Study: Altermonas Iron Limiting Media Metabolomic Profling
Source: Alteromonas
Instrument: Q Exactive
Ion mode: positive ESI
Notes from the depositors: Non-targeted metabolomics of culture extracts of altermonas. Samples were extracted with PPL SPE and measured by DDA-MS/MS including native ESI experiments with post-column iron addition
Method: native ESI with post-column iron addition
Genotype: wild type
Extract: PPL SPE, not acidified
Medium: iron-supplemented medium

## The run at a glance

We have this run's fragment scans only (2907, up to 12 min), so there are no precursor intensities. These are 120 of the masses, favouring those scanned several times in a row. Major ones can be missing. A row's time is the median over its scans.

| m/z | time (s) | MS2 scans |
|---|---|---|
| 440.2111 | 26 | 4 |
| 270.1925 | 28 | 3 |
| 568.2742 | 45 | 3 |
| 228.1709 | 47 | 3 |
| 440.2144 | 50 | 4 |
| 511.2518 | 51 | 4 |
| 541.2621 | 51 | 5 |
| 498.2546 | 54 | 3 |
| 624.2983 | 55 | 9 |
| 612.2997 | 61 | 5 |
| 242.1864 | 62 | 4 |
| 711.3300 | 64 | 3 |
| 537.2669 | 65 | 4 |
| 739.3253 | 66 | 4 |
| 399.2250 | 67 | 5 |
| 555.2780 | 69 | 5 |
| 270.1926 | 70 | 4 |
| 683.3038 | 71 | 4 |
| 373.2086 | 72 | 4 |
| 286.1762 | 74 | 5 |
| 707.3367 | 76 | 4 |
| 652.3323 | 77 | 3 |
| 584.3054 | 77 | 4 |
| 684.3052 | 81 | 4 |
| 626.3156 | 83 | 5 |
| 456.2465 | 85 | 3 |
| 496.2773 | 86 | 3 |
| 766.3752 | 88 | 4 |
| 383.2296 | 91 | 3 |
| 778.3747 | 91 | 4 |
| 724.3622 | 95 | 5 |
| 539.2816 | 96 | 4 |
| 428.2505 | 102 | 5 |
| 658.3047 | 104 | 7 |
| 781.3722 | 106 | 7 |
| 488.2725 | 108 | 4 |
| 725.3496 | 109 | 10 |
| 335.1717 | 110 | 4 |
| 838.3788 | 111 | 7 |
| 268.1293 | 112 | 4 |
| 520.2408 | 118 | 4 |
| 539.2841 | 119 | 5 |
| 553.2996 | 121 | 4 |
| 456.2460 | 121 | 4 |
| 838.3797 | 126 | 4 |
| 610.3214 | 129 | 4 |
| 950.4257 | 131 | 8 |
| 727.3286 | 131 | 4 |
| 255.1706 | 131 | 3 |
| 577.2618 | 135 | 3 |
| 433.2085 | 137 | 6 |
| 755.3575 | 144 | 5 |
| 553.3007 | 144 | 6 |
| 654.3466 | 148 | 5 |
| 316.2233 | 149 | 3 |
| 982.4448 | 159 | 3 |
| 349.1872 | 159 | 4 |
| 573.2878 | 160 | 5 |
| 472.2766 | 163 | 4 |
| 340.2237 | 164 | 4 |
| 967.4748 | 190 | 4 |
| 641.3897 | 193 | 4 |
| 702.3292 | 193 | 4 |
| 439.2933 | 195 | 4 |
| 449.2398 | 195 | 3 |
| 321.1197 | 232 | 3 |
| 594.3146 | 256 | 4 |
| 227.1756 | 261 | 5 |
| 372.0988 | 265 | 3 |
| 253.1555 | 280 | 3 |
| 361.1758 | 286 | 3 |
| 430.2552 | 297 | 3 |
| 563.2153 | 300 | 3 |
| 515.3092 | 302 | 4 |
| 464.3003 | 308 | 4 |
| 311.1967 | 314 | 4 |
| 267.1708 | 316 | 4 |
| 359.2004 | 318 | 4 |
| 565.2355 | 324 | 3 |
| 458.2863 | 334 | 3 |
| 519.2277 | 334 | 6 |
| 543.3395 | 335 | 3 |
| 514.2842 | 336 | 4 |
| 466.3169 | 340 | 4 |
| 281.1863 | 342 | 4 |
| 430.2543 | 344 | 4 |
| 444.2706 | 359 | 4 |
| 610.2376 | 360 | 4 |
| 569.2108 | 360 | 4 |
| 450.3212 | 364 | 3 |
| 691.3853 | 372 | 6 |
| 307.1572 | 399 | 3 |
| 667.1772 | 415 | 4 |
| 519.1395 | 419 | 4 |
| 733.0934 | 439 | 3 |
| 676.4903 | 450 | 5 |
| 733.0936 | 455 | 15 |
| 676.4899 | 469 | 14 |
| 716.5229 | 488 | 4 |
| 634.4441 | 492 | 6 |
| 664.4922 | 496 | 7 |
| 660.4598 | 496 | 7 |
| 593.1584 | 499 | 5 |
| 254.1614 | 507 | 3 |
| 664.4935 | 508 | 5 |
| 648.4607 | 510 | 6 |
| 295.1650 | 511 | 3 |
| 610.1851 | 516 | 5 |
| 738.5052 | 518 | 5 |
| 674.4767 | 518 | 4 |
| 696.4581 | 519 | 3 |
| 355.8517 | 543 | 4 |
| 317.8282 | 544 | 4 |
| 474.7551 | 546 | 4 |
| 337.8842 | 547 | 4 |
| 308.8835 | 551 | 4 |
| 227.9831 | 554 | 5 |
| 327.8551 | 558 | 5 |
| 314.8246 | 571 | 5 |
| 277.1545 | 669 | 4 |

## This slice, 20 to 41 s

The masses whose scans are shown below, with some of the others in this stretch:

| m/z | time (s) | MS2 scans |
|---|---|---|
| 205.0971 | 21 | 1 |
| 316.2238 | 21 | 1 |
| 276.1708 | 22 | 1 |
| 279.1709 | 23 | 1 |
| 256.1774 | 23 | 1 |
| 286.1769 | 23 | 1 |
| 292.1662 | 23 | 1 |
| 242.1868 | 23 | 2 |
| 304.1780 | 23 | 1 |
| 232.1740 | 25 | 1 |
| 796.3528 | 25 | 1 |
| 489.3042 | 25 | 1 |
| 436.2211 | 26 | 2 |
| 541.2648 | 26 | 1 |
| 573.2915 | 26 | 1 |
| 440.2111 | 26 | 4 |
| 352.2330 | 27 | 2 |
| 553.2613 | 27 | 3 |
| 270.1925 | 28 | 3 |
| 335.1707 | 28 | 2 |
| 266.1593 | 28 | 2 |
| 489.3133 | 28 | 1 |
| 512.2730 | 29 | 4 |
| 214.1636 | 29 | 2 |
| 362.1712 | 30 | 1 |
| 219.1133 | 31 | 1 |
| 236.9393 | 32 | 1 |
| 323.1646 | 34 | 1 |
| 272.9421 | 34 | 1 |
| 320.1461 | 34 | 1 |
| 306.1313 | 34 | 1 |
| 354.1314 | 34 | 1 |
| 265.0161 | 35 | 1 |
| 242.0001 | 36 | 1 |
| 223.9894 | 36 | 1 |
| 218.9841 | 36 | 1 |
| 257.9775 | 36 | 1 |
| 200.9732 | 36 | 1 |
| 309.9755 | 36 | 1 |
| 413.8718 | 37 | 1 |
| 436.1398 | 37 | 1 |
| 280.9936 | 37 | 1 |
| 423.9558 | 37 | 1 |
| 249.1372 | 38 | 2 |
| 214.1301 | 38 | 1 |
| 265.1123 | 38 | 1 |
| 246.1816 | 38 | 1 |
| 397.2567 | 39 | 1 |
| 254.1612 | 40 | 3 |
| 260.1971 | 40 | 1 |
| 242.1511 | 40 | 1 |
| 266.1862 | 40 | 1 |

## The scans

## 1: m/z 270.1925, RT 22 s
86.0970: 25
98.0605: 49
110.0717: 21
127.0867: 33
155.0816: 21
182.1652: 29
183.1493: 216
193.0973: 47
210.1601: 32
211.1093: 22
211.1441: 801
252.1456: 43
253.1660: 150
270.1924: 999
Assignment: [M+H]+ of C12H23N5O2; a weak lead is cyclo(L-Leu-Arg), CC(C)CC1NC(=O)C(CCCNC(=N)N)NC1=O or something close to it.
Fragment ions:
98.0605 C5H8NO+
127.0867 C6H11N2O+
183.1493 C10H19N2O+
211.1441 C11H19N2O2+
253.1660 C12H21N4O2+
270.1924 C12H24N5O2+ precursor
Chance of each structure for C12H23N5O2 [M+H]+:
36% cyclo(L-Leu-Arg), CC(C)CC1NC(=O)C(CCCNC(=N)N)NC1=O
8% CCC(C)C1NC(=O)C(CCCNC(=N)N)NC1=O (in silico)
56% something else

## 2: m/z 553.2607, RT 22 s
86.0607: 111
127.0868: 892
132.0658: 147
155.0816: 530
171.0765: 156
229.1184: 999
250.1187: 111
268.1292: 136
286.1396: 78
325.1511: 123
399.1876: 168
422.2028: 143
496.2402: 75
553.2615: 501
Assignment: [M+H]+ of C24H36N6O9; a weak lead is NCC(=O)N1CCCC1C(=O)N1CC(O)CC1C(=O)NCC(=O)N1CCCC1C(=O)N1CC(O)CC1C(=O)O or something close to it.
Fragment ions:
86.0607 C4H8NO+
127.0868 C6H11N2O+
132.0658 C5H10NO3+
155.0816 C7H11N2O2+
171.0765 C7H11N2O3+
229.1184 C10H17N2O4+
250.1187 C12H16N3O3+
268.1292 C12H18N3O4+
286.1396 C12H20N3O5+
399.1876 C17H27N4O7+
422.2028 C19H28N5O6+
496.2402 C22H34N5O8+
553.2615 C24H37N6O9+ precursor

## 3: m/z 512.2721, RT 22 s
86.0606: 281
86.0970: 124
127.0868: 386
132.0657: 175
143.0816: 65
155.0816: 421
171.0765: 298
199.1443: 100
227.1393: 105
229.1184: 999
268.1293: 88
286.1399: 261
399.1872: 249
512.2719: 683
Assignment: C23H38N5O8+; most likely C23H37N5O8 as [M+H]+. No structure assigned.
Fragment ions:
86.0606 C4H8NO+
86.0970 C5H12N+
127.0868 C6H11N2O+
132.0657 C5H10NO3+
143.0816 C6H11N2O2+
155.0816 C7H11N2O2+
171.0765 C7H11N2O3+
199.1443 C10H19N2O2+
227.1393 C11H19N2O3+
229.1184 C10H17N2O4+
268.1293 C12H18N3O4+
286.1399 C12H20N3O5+
399.1872 C17H27N4O7+
512.2719 C23H38N5O8+ precursor

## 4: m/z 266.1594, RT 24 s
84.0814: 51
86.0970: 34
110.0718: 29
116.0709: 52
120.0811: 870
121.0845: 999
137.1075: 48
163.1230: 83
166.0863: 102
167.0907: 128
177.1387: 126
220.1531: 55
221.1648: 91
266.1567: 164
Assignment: Small ions: 163.1230 C10H15N2+, 120.0811 C8H10N+, 116.0709 C5H10NO2+, 84.0814 C5H10N+. Possible markers: 120.0811 (phenylalanine immonium).

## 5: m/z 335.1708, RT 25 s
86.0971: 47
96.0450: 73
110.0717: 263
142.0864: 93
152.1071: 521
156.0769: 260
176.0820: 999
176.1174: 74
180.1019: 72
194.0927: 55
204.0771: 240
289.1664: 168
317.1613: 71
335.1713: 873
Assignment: Ion formula C16H23N4O4+; adduct and structure open.
Fragment ions:
86.0971 C5H12N+
96.0450 C5H6NO+
110.0717 C5H8N3+
142.0864 C7H12NO2+
152.1071 C9H14NO+
156.0769 C6H10N3O2+
176.0820 C9H10N3O+
180.1019 C10H14NO2+
194.0927 C9H12N3O2+
204.0771 C10H10N3O2+
289.1664 C15H21N4O2+
317.1613 C16H21N4O3+
335.1713 C16H23N4O4+ precursor

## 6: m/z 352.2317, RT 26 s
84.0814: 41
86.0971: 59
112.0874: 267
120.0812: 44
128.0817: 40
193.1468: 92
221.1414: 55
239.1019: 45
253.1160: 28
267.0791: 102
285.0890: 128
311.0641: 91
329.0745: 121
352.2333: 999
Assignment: Small ions: 128.0817 C5H10N3O+, 120.0812 C8H10N+, 86.0971 C5H12N+, 84.0814 C5H10N+. Possible markers: 120.0812 (phenylalanine immonium), 86.0971 (leucine or isoleucine immonium), 84.0814 (lysine or pipecolate immonium).

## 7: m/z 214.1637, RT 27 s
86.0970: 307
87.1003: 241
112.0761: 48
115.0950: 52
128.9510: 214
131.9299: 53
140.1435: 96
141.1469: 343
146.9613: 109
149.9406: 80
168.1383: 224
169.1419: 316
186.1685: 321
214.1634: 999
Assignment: Neutral losses: CO to 186.1685, CH3NO to 169.1419. Small ions: 140.1435 C9H18N+, 86.0970 C5H12N+. Possible markers: 86.0970 (leucine or isoleucine immonium).

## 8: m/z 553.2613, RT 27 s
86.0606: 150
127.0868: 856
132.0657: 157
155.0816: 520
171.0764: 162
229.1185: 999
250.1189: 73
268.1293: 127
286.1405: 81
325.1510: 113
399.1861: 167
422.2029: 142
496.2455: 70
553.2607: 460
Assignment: [M+H]+ of C24H36N6O9; a weak lead is NCC(=O)N1CCCC1C(=O)N1CC(O)CC1C(=O)NCC(=O)N1CCCC1C(=O)N1CC(O)CC1C(=O)O or something close to it.
Fragment ions:
86.0606 C4H8NO+
127.0868 C6H11N2O+
132.0657 C5H10NO3+
155.0816 C7H11N2O2+
171.0764 C7H11N2O3+
229.1185 C10H17N2O4+
250.1189 C12H16N3O3+
268.1293 C12H18N3O4+
286.1405 C12H20N3O5+
399.1861 C17H27N4O7+
422.2029 C19H28N5O6+
553.2607 C24H37N6O9+ precursor

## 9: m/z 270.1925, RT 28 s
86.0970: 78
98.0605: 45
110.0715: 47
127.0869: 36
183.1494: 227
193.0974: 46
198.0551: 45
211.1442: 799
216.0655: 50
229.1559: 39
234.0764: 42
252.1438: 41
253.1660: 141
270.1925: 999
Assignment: [M+H]+ of C12H23N5O2; a weak lead is cyclo(L-Leu-Arg), CC(C)CC1NC(=O)C(CCCNC(=N)N)NC1=O or something close to it.
Fragment ions:
86.0970 C5H12N+
98.0605 C5H8NO+
110.0715 C5H8N3+
127.0869 C6H11N2O+
183.1494 C10H19N2O+
211.1442 C11H19N2O2+
253.1660 C12H21N4O2+
270.1925 C12H24N5O2+ precursor
Chance of each structure for C12H23N5O2 [M+H]+:
36% cyclo(L-Leu-Arg), CC(C)CC1NC(=O)C(CCCNC(=N)N)NC1=O
8% CCC(C)C1NC(=O)C(CCCNC(=N)N)NC1=O (in silico)
56% something else

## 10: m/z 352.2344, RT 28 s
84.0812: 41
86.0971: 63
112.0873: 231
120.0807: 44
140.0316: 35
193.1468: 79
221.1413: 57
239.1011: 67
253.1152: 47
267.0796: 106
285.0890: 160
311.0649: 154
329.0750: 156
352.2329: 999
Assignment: Tentative composition C17H30N5O3+. The call may need more than this one scan.
Fragment ions:
84.0812 C5H10N+
86.0971 C5H12N+
112.0873 C5H10N3+
120.0807 C8H10N+
193.1468 C12H19NO+•
239.1011 C9H13N5O3+•
352.2329 C17H30N5O3+ precursor

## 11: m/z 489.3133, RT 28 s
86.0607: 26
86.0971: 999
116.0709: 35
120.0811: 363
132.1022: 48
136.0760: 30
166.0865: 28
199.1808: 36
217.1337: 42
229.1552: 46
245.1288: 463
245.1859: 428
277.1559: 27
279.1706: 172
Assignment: Small ions: 120.0811 C8H10N+, 86.0971 C5H12N+. Possible markers: 120.0811 (phenylalanine immonium), 86.0971 (leucine or isoleucine immonium).

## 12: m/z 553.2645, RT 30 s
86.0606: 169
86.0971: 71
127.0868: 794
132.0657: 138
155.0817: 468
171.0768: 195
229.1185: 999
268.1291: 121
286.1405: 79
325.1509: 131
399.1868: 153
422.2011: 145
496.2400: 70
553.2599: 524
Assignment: [M+H]+ of C24H36N6O9; a weak lead is NCC(=O)N1CCCC1C(=O)N1CC(O)CC1C(=O)NCC(=O)N1CCCC1C(=O)N1CC(O)CC1C(=O)O or something close to it. Class: Carboxylic acids and derivatives.
Fragment ions:
86.0606 C4H8NO+
86.0971 C5H12N+
127.0868 C6H11N2O+
132.0657 C5H10NO3+
155.0817 C7H11N2O2+
171.0768 C7H11N2O3+
229.1185 C10H17N2O4+
268.1291 C12H18N3O4+
286.1405 C12H20N3O5+
399.1868 C17H27N4O7+
422.2011 C16H30N4O9+•
496.2400 C22H34N5O8+
553.2599 C24H37N6O9+ precursor

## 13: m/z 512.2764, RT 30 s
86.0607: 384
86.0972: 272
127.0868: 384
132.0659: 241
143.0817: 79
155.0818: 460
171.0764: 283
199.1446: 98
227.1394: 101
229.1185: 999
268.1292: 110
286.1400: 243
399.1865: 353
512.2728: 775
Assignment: Small ions: 171.0764 C7H11N2O3+, 155.0818 C7H11N2O2+, 143.0817 C6H11N2O2+, 132.0659 C5H10NO3+, 127.0868 C6H11N2O+, 86.0972 C5H12N+, 86.0607 C4H8NO+. Possible markers: 86.0972 (leucine or isoleucine immonium). Tentative formulas, best first: C28H38N3O6+, score 0.24.

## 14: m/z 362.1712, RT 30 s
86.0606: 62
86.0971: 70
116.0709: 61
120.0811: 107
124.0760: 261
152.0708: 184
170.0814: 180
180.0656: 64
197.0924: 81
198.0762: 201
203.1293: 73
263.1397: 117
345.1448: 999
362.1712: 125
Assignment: Ion formula C18H24N3O5+; adduct and structure open.
Fragment ions:
86.0606 C4H8NO+
86.0971 C5H12N+
116.0709 C5H10NO2+
120.0811 C8H10N+
124.0760 C7H10NO+
152.0708 C8H10NO2+
170.0814 C8H12NO3+
180.0656 C9H10NO3+
197.0924 C9H13N2O3+
198.0762 C9H12NO4+
263.1397 C14H19N2O3+
345.1448 C18H21N2O5+
362.1712 C18H24N3O5+ precursor

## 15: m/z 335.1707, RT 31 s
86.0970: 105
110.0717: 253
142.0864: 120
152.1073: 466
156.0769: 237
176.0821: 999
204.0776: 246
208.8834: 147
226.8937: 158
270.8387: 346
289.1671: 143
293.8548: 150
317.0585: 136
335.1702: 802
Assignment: Tentative composition C16H23N4O4+. A better scan would help confirm this.
Fragment ions:
86.0970 C5H12N+
110.0717 C5H8N3+
142.0864 C7H12NO2+
152.1073 C9H14NO+
156.0769 C6H10N3O2+
176.0821 C9H10N3O+
204.0776 C10H10N3O2+
289.1671 C15H21N4O2+
335.1702 C16H23N4O4+ precursor

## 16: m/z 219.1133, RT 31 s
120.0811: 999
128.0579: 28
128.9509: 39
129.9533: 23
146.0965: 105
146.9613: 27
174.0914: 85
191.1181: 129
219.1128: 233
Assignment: Ion formula C12H15N2O2+; adduct and structure open. Class: Carboxylic acids and derivatives.
Fragment ions:
120.0811 C8H10N+
146.0965 C10H12N+
174.0914 C11H12NO+
191.1181 C11H15N2O+
219.1128 C12H15N2O2+ precursor
Chance of each structure for C12H14N2O2 [M+H]+:
28% Cyclo(L-Phe-Ala), CC1NC(=O)C(Cc2ccccc2)NC1=O
72% something else

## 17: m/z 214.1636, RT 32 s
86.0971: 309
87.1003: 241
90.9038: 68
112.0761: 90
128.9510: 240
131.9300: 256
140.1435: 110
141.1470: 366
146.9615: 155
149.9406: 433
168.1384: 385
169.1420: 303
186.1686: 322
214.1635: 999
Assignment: Neutral losses: CO to 186.1686, CH3NO to 169.1420. Small ions: 140.1435 C9H18N+, 86.0971 C5H12N+. Possible markers: 86.0971 (leucine or isoleucine immonium).

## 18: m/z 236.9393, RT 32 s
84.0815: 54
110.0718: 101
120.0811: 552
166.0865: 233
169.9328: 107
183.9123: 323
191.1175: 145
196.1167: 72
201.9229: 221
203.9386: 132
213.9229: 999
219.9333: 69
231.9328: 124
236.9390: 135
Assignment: Likely inorganic or metal-containing ion.

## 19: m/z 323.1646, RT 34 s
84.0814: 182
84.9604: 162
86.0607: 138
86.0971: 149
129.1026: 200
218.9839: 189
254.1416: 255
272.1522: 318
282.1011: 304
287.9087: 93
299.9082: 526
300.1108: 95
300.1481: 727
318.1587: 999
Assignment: Likely metal adduct ion.

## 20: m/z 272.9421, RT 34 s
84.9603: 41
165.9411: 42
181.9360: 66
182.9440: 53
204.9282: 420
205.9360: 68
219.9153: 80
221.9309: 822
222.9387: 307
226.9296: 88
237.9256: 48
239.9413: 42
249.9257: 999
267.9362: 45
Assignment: Likely inorganic or metal-containing ion.

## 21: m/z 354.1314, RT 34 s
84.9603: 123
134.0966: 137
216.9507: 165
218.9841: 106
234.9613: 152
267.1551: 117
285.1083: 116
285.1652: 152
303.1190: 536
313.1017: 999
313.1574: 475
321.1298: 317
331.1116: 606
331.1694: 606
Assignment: Small ions: 134.0966 C9H12N+.

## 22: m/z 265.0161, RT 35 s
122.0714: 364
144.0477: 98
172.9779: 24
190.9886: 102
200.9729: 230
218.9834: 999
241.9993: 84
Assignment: Likely metal adduct ion.

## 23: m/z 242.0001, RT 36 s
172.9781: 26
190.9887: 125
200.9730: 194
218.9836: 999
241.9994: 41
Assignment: Likely inorganic or metal-containing ion.

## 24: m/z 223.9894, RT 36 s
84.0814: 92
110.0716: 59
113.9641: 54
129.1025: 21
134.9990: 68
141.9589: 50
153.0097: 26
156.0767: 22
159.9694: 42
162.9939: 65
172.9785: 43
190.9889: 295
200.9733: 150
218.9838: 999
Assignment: Likely metal adduct ion.

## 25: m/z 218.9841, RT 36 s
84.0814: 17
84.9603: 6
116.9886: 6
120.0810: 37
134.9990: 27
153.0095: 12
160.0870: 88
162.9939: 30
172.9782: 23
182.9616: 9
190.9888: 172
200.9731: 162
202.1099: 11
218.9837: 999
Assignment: Tentative composition C7H4N2NaO3S+. The call may need more than this one scan.
Fragment ions:
134.9990 C4H4N2NaS+
162.9939 C5H4N2NaOS+
190.9888 C6H4N2NaO2S+
218.9837 C7H4N2NaO3S+ precursor

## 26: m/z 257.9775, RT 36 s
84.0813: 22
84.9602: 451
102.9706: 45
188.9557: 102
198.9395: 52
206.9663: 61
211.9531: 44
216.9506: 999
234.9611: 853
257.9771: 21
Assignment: Likely inorganic or metal-containing ion.

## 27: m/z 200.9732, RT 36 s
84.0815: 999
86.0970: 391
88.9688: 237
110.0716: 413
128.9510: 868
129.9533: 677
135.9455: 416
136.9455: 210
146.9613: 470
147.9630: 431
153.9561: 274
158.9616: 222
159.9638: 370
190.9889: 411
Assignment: Neutral losses: C2H2O to 158.9616.

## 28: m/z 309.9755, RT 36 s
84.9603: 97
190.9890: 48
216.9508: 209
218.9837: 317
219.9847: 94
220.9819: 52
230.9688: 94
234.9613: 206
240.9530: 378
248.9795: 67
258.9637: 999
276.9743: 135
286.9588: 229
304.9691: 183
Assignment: Likely inorganic or metal-containing ion.

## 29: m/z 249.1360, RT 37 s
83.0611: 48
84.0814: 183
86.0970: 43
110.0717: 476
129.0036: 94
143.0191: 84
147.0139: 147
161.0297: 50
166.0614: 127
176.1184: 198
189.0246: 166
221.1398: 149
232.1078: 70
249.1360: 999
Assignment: Tentative composition C12H17N4O2+.
Fragment ions:
83.0611 C4H7N2+
84.0814 C5H10N+
86.0970 C5H12N+
110.0717 C5H8N3+
166.0614 C7H8N3O2+
176.1184 C10H14N3+
232.1078 C12H14N3O2+
249.1360 C12H17N4O2+ precursor

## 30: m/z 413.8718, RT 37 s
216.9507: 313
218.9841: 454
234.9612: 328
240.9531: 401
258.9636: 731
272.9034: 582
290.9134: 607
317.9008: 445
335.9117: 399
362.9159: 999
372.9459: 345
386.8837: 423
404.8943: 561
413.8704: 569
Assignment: Likely inorganic or metal-containing ion.

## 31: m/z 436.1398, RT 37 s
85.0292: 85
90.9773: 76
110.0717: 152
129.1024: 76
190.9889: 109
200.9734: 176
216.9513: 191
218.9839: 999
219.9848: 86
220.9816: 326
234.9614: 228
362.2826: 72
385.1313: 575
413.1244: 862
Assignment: Small ions: 129.1024 C6H13N2O+, 85.0292 C4H5O2+.

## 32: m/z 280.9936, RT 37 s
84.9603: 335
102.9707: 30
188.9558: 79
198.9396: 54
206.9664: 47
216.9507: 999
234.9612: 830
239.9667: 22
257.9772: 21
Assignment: Likely inorganic or metal-containing ion.

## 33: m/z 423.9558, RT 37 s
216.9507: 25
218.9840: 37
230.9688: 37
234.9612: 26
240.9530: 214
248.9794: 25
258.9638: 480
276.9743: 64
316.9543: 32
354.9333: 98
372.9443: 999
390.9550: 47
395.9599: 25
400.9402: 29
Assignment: Likely inorganic or metal-containing ion.

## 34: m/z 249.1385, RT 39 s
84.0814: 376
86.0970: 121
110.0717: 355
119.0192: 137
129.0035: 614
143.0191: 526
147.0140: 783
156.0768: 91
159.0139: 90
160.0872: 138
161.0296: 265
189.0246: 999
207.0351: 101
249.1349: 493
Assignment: Small ions: 86.0970 C5H12N+, 84.0814 C5H10N+. Possible markers: 84.0814 (lysine or pipecolate immonium).

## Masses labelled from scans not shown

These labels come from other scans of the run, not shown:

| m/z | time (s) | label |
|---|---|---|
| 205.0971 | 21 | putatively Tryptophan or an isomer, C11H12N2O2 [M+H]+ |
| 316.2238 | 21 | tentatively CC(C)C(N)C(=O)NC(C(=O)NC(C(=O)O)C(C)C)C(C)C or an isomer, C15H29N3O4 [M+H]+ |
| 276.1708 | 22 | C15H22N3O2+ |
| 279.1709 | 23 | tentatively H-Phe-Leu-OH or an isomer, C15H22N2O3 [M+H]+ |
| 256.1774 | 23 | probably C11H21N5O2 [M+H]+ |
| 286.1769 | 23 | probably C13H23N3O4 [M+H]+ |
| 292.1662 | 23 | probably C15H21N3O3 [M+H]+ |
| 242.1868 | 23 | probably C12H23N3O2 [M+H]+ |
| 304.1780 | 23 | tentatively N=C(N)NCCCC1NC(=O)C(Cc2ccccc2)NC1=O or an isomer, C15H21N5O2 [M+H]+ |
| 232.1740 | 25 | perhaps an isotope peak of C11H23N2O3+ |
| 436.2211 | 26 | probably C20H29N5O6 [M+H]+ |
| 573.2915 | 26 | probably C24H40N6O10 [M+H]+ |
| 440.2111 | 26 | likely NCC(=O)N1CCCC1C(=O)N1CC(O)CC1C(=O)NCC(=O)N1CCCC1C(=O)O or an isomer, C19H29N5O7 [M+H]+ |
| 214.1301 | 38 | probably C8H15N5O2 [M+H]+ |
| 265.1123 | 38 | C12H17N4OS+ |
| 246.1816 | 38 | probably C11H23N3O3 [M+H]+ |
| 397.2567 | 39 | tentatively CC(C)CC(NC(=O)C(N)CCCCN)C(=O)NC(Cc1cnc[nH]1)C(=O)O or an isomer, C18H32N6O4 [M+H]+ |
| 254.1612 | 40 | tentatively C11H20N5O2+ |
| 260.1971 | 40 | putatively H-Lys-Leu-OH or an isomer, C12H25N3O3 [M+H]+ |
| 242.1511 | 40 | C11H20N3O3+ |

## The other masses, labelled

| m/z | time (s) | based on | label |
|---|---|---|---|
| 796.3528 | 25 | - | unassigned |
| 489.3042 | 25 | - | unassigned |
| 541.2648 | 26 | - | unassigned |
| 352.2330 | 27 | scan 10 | tentatively C17H30N5O3+ |
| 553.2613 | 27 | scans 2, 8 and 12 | tentatively NCC(=O)N1CCCC1C(=O)N1CC(O)CC1C(=O)NCC(=O)N1CCCC1C(=O)N1CC(O)CC1C(=O)O or an isomer, C24H36N6O9 [M+H]+ |
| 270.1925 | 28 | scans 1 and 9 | tentatively cyclo(L-Leu-Arg) or an isomer, C12H23N5O2 [M+H]+ |
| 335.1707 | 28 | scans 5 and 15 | C16H23N4O4+ |
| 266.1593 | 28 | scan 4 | unassigned |
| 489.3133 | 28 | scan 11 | unassigned |
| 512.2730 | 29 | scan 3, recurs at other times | probably C23H37N5O8 [M+H]+ (perhaps background, or a peak's tail) |
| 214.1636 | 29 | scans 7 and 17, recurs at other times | unassigned (perhaps background, or a peak's tail) |
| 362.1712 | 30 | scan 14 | C18H24N3O5+ |
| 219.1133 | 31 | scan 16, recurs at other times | C12H15N2O2+ (perhaps background, or a peak's tail) |
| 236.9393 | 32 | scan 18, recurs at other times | probably an inorganic or metal-containing ion (perhaps background, or a peak's tail) |
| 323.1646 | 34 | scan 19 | probably a metal adduct ion |
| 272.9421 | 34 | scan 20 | probably an inorganic or metal-containing ion |
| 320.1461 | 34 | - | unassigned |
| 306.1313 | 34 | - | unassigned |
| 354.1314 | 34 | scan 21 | unassigned |
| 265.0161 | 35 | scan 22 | probably a metal adduct ion |
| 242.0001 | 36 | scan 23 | probably an inorganic or metal-containing ion |
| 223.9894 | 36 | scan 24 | probably a metal adduct ion |
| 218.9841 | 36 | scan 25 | tentatively C7H4N2NaO3S+ |
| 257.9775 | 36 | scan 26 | probably an inorganic or metal-containing ion |
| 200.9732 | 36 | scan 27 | unassigned |
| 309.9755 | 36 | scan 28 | probably an inorganic or metal-containing ion |
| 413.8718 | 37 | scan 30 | probably an inorganic or metal-containing ion |
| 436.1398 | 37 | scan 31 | unassigned |
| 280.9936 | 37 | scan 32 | probably an inorganic or metal-containing ion |
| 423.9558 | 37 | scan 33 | probably an inorganic or metal-containing ion |
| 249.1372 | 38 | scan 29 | tentatively C12H17N4O2+ |
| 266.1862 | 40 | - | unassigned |